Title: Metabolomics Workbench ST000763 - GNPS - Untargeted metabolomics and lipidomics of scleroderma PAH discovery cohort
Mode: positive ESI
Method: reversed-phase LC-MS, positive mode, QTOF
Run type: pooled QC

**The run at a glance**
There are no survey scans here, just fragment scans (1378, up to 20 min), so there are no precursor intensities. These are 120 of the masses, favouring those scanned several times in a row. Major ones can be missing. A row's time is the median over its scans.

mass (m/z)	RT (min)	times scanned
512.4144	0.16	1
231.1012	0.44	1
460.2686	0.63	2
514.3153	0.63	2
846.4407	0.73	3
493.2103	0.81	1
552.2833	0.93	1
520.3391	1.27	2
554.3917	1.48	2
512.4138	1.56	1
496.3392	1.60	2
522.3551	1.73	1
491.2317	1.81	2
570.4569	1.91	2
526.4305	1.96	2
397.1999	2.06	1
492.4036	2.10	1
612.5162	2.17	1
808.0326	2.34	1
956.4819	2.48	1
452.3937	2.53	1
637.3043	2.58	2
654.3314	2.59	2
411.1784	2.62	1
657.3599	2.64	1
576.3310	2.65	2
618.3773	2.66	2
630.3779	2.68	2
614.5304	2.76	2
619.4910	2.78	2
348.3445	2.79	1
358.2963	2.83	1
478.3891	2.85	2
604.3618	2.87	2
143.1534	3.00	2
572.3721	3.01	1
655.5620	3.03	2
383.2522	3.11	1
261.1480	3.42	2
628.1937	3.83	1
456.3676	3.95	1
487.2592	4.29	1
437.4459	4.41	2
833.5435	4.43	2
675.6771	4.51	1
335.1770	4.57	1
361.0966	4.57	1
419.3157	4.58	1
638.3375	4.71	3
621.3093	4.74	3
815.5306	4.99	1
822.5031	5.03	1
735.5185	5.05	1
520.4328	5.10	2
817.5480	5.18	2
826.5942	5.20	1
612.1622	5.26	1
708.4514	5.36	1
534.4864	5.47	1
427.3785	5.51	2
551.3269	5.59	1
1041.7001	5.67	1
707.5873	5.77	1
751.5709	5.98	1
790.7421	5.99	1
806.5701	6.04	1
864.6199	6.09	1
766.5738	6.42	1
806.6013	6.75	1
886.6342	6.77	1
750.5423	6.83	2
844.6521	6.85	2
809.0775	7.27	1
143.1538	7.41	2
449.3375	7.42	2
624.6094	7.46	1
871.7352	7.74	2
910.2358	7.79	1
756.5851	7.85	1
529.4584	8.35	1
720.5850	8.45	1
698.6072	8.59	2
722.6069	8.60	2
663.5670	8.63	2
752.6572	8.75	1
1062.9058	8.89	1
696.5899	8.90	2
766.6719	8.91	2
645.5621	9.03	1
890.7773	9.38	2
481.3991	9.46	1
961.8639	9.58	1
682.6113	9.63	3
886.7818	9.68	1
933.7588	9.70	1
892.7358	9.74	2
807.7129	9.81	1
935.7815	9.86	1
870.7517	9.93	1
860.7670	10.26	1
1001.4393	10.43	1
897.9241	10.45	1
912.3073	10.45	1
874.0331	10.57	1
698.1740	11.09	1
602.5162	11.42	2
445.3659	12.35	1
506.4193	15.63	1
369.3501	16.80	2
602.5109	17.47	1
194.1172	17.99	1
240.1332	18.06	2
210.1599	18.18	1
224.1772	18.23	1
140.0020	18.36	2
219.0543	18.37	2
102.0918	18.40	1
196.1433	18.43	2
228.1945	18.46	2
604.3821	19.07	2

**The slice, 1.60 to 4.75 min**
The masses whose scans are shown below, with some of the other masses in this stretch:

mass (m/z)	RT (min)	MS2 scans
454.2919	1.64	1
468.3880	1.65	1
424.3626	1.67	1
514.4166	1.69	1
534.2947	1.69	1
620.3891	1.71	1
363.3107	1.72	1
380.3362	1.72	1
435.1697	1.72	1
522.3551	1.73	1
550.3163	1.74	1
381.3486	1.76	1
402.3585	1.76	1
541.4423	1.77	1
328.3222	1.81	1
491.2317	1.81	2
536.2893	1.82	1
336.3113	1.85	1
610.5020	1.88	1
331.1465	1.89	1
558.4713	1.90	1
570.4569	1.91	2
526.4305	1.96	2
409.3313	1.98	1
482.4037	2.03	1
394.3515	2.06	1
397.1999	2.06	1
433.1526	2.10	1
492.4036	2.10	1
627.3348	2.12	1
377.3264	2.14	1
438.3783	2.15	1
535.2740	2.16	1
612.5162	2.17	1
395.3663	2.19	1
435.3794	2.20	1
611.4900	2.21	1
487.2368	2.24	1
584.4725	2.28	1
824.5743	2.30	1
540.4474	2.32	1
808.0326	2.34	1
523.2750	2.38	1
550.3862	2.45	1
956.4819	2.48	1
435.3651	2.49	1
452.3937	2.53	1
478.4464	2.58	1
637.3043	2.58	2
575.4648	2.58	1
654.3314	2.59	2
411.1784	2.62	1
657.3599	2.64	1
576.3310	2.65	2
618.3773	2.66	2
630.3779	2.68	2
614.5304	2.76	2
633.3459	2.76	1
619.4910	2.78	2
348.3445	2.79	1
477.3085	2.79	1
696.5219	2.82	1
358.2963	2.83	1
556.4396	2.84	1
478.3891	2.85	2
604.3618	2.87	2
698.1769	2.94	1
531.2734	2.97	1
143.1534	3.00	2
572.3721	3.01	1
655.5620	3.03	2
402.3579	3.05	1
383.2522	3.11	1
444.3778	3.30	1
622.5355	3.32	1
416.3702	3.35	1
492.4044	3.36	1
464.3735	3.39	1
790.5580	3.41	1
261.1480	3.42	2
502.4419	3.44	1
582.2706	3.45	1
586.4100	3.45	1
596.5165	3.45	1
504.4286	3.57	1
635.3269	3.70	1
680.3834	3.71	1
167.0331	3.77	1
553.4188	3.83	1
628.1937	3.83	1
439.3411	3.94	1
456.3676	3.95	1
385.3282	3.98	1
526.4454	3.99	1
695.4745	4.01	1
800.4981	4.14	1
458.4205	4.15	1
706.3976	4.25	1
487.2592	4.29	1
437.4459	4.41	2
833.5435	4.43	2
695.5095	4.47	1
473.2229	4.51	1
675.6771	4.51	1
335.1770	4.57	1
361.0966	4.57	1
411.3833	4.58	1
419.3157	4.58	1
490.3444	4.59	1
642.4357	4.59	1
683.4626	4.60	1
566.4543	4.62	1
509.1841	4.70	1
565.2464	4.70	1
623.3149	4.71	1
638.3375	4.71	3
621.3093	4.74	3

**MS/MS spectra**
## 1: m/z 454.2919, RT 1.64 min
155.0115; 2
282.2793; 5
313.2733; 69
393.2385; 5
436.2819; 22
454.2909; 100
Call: lysophosphatidylethanolamine; LPE 16:0; C21H44NO7P; [M+H]+.
Fragment ions: 454.2909 = C21H45NO7P+ (precursor); 436.2819 = C21H43NO6P+ (loss of H2O); 393.2385 = C19H38O6P+ (loss of C2H7NO); 313.2733 = C19H37O3+; 282.2793 = C18H36NO+

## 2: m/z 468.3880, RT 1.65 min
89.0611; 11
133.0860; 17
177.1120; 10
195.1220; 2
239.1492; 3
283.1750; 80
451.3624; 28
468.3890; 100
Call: C24H54NO7+; most likely C24H50O7 as [M+NH4]+. No structure assigned. Estimated probability 0.98. Likely class: Organooxygen compounds.
Fragment ions: 468.3890 = C24H54NO7+ (precursor); 451.3624 = C24H51O7+ (loss of NH3); 283.1750 = C12H27O7+
Possible structures for C24H50O7 [M+NH4]+ (probability): Hexaethylene glycol monododecyl ether, CCCCCCCCCCCCOCCOCCOCCOCCOCCOCCO: 0.45; CCCCCCCCCCC(C)OCCOCCOCCOCCOCCOCCO (in silico): 0.04; CCCCCCCC(CCCC)OCCOCCOCCOCCOCCOCCO: 0.03; not listed: 0.48

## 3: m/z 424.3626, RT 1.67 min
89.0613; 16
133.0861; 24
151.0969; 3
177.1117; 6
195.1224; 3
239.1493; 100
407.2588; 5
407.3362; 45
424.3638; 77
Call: Likely Laureth-5, CCCCCCCCCCCCOCCOCCOCCOCCOCCO or a close isomer (C22H46O6, [M+NH4]+). Estimated probability 0.78. Likely class: Organooxygen compounds.
Fragment ions: 424.3638 = C22H50NO6+ (precursor); 407.3362 = C22H47O6+ (loss of NH3); 239.1493 = C10H23O6+

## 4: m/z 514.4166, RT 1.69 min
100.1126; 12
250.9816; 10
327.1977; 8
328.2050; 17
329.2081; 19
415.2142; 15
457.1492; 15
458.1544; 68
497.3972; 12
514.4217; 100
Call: Small ions: 100.1126 C6H14N+.

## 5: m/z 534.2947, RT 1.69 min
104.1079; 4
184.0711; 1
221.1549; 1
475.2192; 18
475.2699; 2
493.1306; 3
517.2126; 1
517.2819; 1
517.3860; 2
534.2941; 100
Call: A weak lead: LPC 16:0, C24H50NO7P, [M+K]+. This ion alone may not settle the call. Estimated probability 0.69.
Fragment ions: 534.2941 = C24H50KNO7P+ (precursor); 475.2192 = C21H41KO7P+ (loss of C3H9N); 221.1549 = C14H21O2+; 104.1079 = C5H14NO+

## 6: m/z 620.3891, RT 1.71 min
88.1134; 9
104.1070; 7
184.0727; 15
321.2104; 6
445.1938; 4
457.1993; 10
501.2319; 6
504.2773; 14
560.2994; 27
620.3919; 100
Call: Ion formula probably C31H59NO9P+. This scan alone may not settle the call.

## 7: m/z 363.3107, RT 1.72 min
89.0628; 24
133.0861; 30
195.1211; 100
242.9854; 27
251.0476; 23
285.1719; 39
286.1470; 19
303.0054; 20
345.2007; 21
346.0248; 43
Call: Small ions: 133.0861 C6H13O3+.

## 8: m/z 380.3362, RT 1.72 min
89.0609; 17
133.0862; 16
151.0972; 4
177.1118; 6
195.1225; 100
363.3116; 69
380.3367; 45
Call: Likely 3,6,9,12-Tetraoxatetracosan-1-ol, CCCCCCCCCCCCOCCOCCOCCOCCO or a close isomer (C20H42O5, [M+NH4]+). Estimated probability 0.79. Likely class: Organooxygen compounds.
Fragment ions: 380.3367 = C20H46NO5+ (precursor); 363.3116 = C20H43O5+ (loss of NH3); 195.1225 = C8H19O5+

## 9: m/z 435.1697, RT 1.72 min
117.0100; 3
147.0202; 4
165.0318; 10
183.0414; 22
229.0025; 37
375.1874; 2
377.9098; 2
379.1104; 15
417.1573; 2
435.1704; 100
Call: C19H33O7P2+; most likely C19H32O7P2 as [M+H]+. No structure assigned. Estimated probability 0.93. Likely class: Benzene and substituted derivatives.
Fragment ions: 435.1704 = C19H33O7P2+ (precursor); 417.1573 = C19H31O6P2+ (loss of H2O); 229.0025 = C5H11O6P2+; 165.0318 = C5H10O4P+; 147.0202 = C5H8O3P+
Possible structures for C19H32O7P2 [M+H]+ (probability): CC(C)(C)c1ccc(OP2OCC(CO)(COP(O)O)CO2)c(C(C)(C)C)c1 (in silico): 0.20; not listed: 0.80

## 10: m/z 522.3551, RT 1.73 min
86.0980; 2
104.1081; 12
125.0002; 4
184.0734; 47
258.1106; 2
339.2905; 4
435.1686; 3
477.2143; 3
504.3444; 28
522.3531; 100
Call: Level 3: LPC 18:1 | C26H52NO7P | [M+H]+.
Fragment ions: 522.3531 = C26H53NO7P+ (precursor); 504.3444 = C26H51NO6P+ (loss of H2O); 339.2905 = C21H39O3+; 258.1106 = C8H21NO6P+; 184.0734 = C5H15NO4P+; 125.0002 = C2H6O4P+

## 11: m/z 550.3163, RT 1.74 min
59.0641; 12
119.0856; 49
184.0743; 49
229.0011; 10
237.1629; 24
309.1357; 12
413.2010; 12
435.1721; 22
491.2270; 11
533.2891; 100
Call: Losses from the precursor: NH3 to 533.2891. Small ions: 119.0856 C9H11+. Formula candidates: C28H49NNaO6S+, score 0.12.

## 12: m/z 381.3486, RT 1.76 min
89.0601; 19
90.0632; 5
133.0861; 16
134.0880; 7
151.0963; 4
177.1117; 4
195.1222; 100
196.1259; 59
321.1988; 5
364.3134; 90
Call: Small ions: 133.0861 C6H13O3+, 89.0601 C4H9O2+.

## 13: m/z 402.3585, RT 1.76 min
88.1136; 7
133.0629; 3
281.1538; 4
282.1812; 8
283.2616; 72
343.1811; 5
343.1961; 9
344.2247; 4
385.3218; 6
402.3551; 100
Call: Ion formula probably C23H48NO4+. This scan alone may not settle the call. Estimated probability 0.77.
Fragment ions: 402.3551 = C23H48NO4+ (precursor); 283.2616 = C18H35O2+

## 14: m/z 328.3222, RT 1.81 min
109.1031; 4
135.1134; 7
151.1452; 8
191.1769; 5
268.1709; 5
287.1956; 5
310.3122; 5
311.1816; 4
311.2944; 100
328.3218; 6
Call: Formula candidates: C20H42NO2+, score 0.41.

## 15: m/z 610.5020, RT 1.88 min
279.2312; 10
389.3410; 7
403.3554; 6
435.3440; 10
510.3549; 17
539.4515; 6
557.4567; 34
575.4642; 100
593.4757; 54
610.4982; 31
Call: C36H68NO6+; most likely C36H64O6 as [M+NH4]+. No structure assigned. Estimated probability 0.96.
Fragment ions: 610.4982 = C36H68NO6+ (precursor); 593.4757 = C36H65O6+ (loss of NH3); 575.4642 = C36H63O5+ (loss of H2O + NH3); 557.4567 = C36H61O4+ (loss of 2 H2O + NH3); 403.3554 = C27H47O2+; 389.3410 = C26H45O2+; 279.2312 = C18H31O2+

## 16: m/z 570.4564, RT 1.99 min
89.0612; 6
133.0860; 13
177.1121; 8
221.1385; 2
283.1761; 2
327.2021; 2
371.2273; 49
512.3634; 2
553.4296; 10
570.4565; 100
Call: C29H64NO9+; most likely C29H60O9 as [M+NH4]+. No structure assigned. Estimated probability 0.96. Likely class: Organooxygen compounds.
Fragment ions: 570.4565 = C29H64NO9+ (precursor); 553.4296 = C29H61O9+ (loss of NH3); 371.2273 = C16H35O9+; 327.2021 = C14H31O8+; 177.1121 = C8H17O4+; 133.0860 = C6H13O3+
Possible structures for C29H60O9 [M+NH4]+ (probability): CCCCCCCCCCCC(C)OCCOCCOCCOCCOCCOCCOCCOCCO: 0.23; CCCCCCCCCCCCCOCCOCCOCCOCCOCCOCCOCCOCCO: 0.06; CCCCCCC(CCCCCC)OCCOCCOCCOCCOCCOCCOCCOCCO (in silico): 0.03; not listed: 0.68

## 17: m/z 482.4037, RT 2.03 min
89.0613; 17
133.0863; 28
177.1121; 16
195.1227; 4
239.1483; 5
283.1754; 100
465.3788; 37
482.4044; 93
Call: C25H56NO7+; most likely C25H52O7 as [M+NH4]+. No structure assigned. Estimated probability 0.94. Likely class: Organooxygen compounds.
Fragment ions: 482.4044 = C25H56NO7+ (precursor); 465.3788 = C25H53O7+ (loss of NH3); 283.1754 = C12H27O7+; 239.1483 = C10H23O6+
Possible structures for C25H52O7 [M+NH4]+ (probability): CCCCCCCCCCCCCOCCOCCOCCOCCOCCOCCO: 0.22; CCCCCCCCCCCC(C)OCCOCCOCCOCCOCCOCCO (in silico): 0.10; not listed: 0.68

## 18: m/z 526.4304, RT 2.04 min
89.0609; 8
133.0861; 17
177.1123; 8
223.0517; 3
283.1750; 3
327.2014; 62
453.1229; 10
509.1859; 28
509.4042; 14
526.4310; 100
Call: C27H60NO8+; most likely C27H56O8 as [M+NH4]+. No structure assigned. Estimated probability 0.92. Likely class: Organooxygen compounds.
Fragment ions: 526.4310 = C27H60NO8+ (precursor); 509.4042 = C27H57O8+ (loss of NH3); 327.2014 = C14H31O8+; 283.1750 = C12H27O7+

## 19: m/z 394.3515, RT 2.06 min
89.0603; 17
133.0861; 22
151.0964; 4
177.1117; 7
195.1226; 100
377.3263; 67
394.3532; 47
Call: C21H48NO5+; most likely C21H44O5 as [M+NH4]+. No structure assigned. Estimated probability 0.95. Likely class: Organooxygen compounds.
Fragment ions: 394.3532 = C21H48NO5+ (precursor); 377.3263 = C21H45O5+ (loss of NH3); 195.1226 = C8H19O5+; 151.0964 = C6H15O4+
Possible structures for C21H44O5 [M+NH4]+ (probability): 2-[2-[2-(2-tridecoxyethoxy)ethoxy]ethoxy]ethanol, CCCCCCCCCCCCCOCCOCCOCCOCCO: 0.26; 2-[2-[2-[2-(11-methyldodecoxy)ethoxy]ethoxy]ethoxy]ethanol, CC(C)CCCCCCCCCCOCCOCCOCCOCCO: 0.03; not listed: 0.71

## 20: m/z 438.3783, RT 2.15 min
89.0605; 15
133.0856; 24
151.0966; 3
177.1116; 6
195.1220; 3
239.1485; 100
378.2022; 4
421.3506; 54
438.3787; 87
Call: C23H52NO6+; most likely C23H48O6 as [M+NH4]+. No structure assigned. Estimated probability 0.98. Likely class: Organooxygen compounds.
Fragment ions: 438.3787 = C23H52NO6+ (precursor); 421.3506 = C23H49O6+ (loss of NH3); 239.1485 = C10H23O6+
Possible structures for C23H48O6 [M+NH4]+ (probability): 2-[2-[2-[2-(2-tridecoxyethoxy)ethoxy]ethoxy]ethoxy]ethanol, CCCCCCCCCCCCCOCCOCCOCCOCCOCCO: 0.20; CCCCCCCCCCCC(C)OCCOCCOCCOCCOCCO (in silico): 0.08; CC(C)CC(C)CCCC(C)CCOCCOCCOCCOCCOCCO: 0.03; not listed: 0.69

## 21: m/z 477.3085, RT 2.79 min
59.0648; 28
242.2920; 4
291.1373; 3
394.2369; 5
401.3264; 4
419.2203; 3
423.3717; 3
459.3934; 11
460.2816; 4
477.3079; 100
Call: Losses from the precursor: NH3 to 460.2816.

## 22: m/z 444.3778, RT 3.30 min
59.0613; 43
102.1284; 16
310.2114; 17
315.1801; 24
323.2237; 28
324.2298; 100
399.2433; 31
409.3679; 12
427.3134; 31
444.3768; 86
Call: Small ions: 102.1284 C6H16N+, 59.0613 C2H7N2+.

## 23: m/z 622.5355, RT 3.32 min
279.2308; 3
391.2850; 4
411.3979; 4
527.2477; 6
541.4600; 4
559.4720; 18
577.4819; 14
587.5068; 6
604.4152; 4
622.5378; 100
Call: Ion formula probably C38H72NO5+.
Fragment ions: 622.5378 = C38H72NO5+ (precursor); 587.5068 = C38H67O4+ (loss of H2O + NH3); 577.4819 = C36H65O5+ (loss of C2H7N); 559.4720 = C36H63O4+; 541.4600 = C36H61O3+; 279.2308 = C18H31O2+

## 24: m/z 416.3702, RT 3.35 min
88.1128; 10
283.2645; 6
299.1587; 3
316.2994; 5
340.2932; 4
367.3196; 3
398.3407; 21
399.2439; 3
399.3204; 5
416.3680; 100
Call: Formula candidates: C24H50NO4+, score 0.55. If C24H50NO4+: peaks explained: 367.3196 C23H43O3+, 316.2994 C22H38N+, 283.2645 C18H35O2+.

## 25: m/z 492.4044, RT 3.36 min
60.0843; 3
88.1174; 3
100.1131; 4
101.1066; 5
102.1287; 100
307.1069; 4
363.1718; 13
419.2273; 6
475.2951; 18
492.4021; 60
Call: Ion formula probably C28H55NNaO4+. This ion alone may not settle the call.

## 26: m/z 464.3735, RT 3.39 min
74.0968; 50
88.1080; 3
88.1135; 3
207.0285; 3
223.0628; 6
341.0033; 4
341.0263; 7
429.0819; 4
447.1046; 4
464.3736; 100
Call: Ion formula probably C28H50NO4+. This scan alone may not settle the call. Estimated probability 0.73.
Fragment ions: 464.3736 = C28H50NO4+ (precursor); 74.0968 = C4H12N+

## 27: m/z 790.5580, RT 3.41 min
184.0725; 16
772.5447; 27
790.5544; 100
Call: Ion formula probably C42H81NO10P+. Estimated probability 0.65. Likely class: Glycerophospholipids.
Fragment ions: 790.5544 = C42H81NO10P+ (precursor); 772.5447 = C42H79NO9P+ (loss of H2O); 184.0725 = C5H15NO4P+

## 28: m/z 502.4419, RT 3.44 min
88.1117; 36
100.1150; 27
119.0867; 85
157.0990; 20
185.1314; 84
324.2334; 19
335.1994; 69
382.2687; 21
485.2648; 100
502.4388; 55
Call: Small ions: 88.1117 C5H14N+.

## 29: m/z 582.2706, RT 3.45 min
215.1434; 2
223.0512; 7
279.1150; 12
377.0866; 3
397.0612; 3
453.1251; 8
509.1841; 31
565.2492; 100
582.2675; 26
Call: Ion formula probably C29H46NO7P2+. Estimated probability 0.59.
Fragment ions: 582.2675 = C29H46NO7P2+ (precursor); 565.2492 = C29H43O7P2+ (loss of NH3); 509.1841 = C25H35O7P2+ (loss of C4H11N); 453.1251 = C21H27O7P2+; 279.1150 = C15H20O3P+; 223.0512 = C11H12O3P+

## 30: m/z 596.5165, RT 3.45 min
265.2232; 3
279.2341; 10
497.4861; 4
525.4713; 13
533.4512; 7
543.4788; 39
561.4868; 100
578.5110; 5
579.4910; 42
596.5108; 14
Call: Ion formula probably C36H68NO5+. What was isolated is the M+2 isotope of that ion.

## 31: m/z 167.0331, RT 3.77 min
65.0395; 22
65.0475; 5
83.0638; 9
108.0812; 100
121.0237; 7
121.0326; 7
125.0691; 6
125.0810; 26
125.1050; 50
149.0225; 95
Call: Ion formula probably C8H7O4+.

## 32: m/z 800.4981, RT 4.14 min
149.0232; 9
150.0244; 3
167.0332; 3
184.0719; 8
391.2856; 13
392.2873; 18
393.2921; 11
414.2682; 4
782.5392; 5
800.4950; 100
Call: No confident match or formula.

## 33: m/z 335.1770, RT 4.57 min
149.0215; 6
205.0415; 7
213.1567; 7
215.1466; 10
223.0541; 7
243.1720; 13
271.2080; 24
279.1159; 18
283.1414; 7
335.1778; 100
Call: Ion formula probably C19H28O3P+. Possibly formed in the source.

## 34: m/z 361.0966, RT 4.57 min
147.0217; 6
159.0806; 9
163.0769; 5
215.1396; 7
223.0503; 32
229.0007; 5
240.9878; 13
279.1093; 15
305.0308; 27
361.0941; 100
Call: Ion formula probably C15H23O6P2+. Possibly formed in the source.

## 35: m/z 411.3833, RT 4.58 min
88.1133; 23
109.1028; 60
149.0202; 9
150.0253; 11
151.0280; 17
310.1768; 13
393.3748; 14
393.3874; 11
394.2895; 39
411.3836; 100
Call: Ion formula probably C26H51O3+. This scan alone may not settle the call.

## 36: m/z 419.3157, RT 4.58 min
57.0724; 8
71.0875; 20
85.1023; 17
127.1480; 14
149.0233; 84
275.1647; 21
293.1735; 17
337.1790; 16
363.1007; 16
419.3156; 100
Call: C26H43O4+; most likely C26H42O4 as [M+H]+. No structure assigned. Estimated probability 0.85. Likely class: Benzene and substituted derivatives. This scan alone may not settle the call.
Fragment ions: 419.3156 = C26H43O4+ (precursor); 293.1735 = C17H25O4+; 275.1647 = C17H23O3+; 149.0233 = C8H5O3+; 127.1480 = C9H19+
Possible structures for C26H42O4 [M+H]+ (probability): Bis(3,5,5-trimethylhexyl) phthalate, CC(CCOC(=O)c1ccccc1C(=O)OCCC(C)CC(C)(C)C)CC(C)(C)C: 0.09; bis(4,5-dimethylheptyl) benzene-1,2-dicarboxylate, CCC(C)C(C)CCCOC(=O)c1ccccc1C(=O)OCCCC(C)C(C)CC: 0.04; bis(4,6-dimethylheptyl) benzene-1,2-dicarboxylate, CC(C)CC(C)CCCOC(=O)c1ccccc1C(=O)OCCCC(C)CC(C)C: 0.03; bis(4,5,5-trimethylhexyl) benzene-1,2-dicarboxylate, CC(CCCOC(=O)c1ccccc1C(=O)OCCCC(C)C(C)(C)C)C(C)(C)C: 0.03; not listed: 0.81

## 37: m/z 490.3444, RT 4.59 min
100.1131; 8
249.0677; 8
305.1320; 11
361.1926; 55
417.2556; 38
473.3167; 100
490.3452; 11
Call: Ion formula probably C29H49NO3P+. Estimated probability 0.64.
Fragment ions: 490.3452 = C29H49NO3P+ (precursor); 473.3167 = C29H46O3P+ (loss of NH3); 417.2556 = C25H38O3P+ (loss of C4H11N); 361.1926 = C21H30O3P+; 249.0677 = C13H14O3P+

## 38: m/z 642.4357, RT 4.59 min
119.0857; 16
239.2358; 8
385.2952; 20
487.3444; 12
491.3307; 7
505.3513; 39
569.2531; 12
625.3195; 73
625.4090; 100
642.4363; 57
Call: Losses from the precursor: NH3 to 625.4090. Small ions: 119.0857 C9H11+.

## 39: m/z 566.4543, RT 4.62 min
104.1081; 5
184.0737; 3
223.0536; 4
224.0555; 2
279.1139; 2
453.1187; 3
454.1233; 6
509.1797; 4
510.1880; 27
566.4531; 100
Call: Ion formula probably C30H65NO6P+.

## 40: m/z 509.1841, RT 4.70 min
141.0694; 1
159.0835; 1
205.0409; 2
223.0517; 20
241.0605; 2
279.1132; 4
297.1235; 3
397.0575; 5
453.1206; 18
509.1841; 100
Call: Likely metal adduct ion. Estimated probability 0.66.

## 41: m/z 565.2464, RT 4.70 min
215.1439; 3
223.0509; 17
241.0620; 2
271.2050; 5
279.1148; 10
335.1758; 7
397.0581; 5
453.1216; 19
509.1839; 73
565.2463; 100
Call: Ion formula probably C29H43O7P2+. Estimated probability 0.58.
Fragment ions: 565.2463 = C29H43O7P2+ (precursor); 509.1839 = C25H35O7P2+ (loss of C4H8); 453.1216 = C21H27O7P2+; 397.0581 = C17H19O7P2+; 279.1148 = C15H20O3P+; 271.2050 = C19H27O+; 223.0509 = C11H12O3P+; 215.1439 = C15H19O+

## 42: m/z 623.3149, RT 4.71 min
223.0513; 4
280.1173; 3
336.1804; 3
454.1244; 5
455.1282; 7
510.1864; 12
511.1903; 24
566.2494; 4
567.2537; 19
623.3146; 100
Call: Ion formula probably C33H51O7P2+. What was isolated is the M+2 isotope of that ion.

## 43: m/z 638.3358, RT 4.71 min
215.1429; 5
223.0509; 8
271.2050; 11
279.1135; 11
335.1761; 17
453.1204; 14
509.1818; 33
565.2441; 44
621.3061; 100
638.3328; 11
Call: Ion formula probably C33H54NO7P2+.

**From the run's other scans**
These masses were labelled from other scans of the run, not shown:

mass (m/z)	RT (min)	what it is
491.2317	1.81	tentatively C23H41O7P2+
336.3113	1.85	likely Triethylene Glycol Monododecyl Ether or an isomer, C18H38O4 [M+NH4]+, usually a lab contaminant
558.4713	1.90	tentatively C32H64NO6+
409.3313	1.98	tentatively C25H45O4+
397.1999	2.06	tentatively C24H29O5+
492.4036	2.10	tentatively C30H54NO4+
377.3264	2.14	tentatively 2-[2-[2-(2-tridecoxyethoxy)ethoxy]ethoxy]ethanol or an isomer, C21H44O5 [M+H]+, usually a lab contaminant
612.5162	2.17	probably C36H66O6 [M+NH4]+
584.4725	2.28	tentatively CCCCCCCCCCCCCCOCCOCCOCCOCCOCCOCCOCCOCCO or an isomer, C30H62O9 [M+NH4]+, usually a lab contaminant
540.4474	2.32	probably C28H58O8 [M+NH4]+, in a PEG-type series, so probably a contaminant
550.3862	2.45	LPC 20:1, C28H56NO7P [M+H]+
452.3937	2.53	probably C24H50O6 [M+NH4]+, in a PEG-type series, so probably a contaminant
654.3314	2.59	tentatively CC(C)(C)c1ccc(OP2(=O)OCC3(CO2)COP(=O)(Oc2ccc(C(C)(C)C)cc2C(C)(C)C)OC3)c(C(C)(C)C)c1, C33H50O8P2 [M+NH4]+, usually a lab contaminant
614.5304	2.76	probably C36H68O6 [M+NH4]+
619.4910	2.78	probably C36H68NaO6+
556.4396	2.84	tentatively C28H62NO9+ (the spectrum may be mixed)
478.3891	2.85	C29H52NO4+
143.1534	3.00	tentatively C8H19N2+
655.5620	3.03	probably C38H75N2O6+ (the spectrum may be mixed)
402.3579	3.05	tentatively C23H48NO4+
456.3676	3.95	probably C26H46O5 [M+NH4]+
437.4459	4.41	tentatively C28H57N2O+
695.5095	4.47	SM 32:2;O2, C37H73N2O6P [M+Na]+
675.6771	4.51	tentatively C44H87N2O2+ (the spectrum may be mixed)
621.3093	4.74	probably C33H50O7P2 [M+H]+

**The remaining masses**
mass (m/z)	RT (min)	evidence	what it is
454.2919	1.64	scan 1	LPE 16:0, C21H44NO7P [M+H]+
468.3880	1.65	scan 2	probably C24H50O7 [M+NH4]+, in a PEG-type series, so probably a contaminant
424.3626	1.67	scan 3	likely Laureth-5 or an isomer, C22H46O6 [M+NH4]+, usually a lab contaminant
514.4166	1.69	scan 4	not assigned
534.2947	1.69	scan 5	tentatively LPC 16:0, C24H50NO7P [M+K]+
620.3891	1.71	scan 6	tentatively C31H59NO9P+
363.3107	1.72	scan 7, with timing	probably [M+H]+ of the molecule that gives 380.3362 (likely 3,6,9,12-Tetraoxatetracosan-1-ol or an isomer), usually a lab contaminant
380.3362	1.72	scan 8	likely 3,6,9,12-Tetraoxatetracosan-1-ol or an isomer, C20H42O5 [M+NH4]+, usually a lab contaminant
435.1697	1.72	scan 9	probably C19H32O7P2 [M+H]+
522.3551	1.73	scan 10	LPC 18:1, C26H52NO7P [M+H]+
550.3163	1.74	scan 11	not assigned
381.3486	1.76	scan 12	not assigned
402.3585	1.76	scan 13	tentatively C23H48NO4+
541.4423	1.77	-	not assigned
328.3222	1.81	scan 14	not assigned
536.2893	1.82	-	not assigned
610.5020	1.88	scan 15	probably C36H64O6 [M+NH4]+
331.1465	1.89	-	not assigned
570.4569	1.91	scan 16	probably C29H60O9 [M+NH4]+, in a PEG-type series, so probably a contaminant
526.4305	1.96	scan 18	probably C27H56O8 [M+NH4]+, in a PEG-type series, so probably a contaminant
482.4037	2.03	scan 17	probably C25H52O7 [M+NH4]+, in a PEG-type series, so probably a contaminant
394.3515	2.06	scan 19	probably C21H44O5 [M+NH4]+, in a PEG-type series, so probably a contaminant
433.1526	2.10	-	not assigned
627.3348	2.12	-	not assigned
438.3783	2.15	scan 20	probably C23H48O6 [M+NH4]+, in a PEG-type series, so probably a contaminant
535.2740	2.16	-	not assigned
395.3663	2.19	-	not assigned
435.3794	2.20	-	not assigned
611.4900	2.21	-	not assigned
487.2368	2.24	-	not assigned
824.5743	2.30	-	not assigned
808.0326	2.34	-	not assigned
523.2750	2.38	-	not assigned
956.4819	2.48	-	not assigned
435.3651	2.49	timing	probably [M+H]+ of the molecule that gives 452.3937 (C24H50O6), in a PEG-type series, so probably a contaminant
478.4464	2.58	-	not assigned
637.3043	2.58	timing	probably [M+H]+ of the molecule that gives 654.3314 (C33H50O8P2), usually a lab contaminant
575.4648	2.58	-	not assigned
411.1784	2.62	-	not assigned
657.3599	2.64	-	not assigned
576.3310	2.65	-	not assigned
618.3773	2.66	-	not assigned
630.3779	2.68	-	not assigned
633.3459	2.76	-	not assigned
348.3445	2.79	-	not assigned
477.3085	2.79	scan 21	not assigned
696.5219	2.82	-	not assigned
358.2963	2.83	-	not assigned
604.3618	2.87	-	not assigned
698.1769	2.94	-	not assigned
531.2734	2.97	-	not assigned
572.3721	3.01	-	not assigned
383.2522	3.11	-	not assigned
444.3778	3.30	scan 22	not assigned
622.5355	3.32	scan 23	tentatively C38H72NO5+
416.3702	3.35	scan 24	not assigned
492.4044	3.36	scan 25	tentatively C28H55NNaO4+
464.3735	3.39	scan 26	tentatively C28H50NO4+
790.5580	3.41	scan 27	tentatively C42H81NO10P+
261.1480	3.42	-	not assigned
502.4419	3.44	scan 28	not assigned
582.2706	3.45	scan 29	tentatively C29H46NO7P2+
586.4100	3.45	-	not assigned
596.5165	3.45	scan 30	perhaps an isotope peak of C36H68NO5+
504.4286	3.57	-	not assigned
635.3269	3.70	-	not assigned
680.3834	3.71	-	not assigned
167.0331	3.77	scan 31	tentatively C8H7O4+
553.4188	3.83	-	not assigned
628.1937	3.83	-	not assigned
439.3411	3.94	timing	probably [M+H]+ of the molecule that gives 456.3676 (C26H46O5)
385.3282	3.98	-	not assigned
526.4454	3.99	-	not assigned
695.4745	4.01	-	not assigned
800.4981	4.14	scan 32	not assigned
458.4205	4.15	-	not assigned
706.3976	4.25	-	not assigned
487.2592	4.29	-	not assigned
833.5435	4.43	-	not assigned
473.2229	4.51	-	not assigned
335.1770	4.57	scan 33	tentatively C19H28O3P+
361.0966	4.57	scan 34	tentatively C15H23O6P2+
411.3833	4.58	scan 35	tentatively C26H51O3+
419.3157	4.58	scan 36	probably C26H42O4 [M+H]+
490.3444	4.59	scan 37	tentatively C29H49NO3P+
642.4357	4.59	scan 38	not assigned
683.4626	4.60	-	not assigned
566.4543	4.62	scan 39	tentatively C30H65NO6P+
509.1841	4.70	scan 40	probably a metal adduct ion
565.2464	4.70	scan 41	tentatively C29H43O7P2+
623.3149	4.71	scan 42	perhaps an isotope peak of C33H51O7P2+
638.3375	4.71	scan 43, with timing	probably [M+NH4]+ of the molecule that gives 621.3093 (C33H50O7P2)

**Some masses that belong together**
- At 1.72 min, 2 masses probably come from one molecule, likely 3,6,9,12-Tetraoxatetracosan-1-ol or an isomer (C20H42O5), usually a lab contaminant: 380.3362 [M+NH4]+ and 363.3107 [M+H]+.
- At 2.53 min, 2 masses probably come from one molecule, C24H50O6, in a PEG-type series, so probably a contaminant: 452.3937 [M+NH4]+ and 435.3651 [M+H]+.
- At 2.59 min, 2 masses probably come from one molecule, tentatively CC(C)(C)c1ccc(OP2(=O)OCC3(CO2)COP(=O)(Oc2ccc(C(C)(C)C)cc2C(C)(C)C)OC3)c(C(C)(C)C)c1 (C33H50O8P2), usually a lab contaminant: 654.3314 [M+NH4]+ and 637.3043 [M+H]+.
- At 3.95 min, 2 masses probably come from one molecule, C26H46O5: 456.3676 [M+NH4]+ and 439.3411 [M+H]+.
- At 4.74 min, 2 masses probably come from one molecule, C33H50O7P2: 621.3093 [M+H]+ and 638.3375 [M+NH4]+.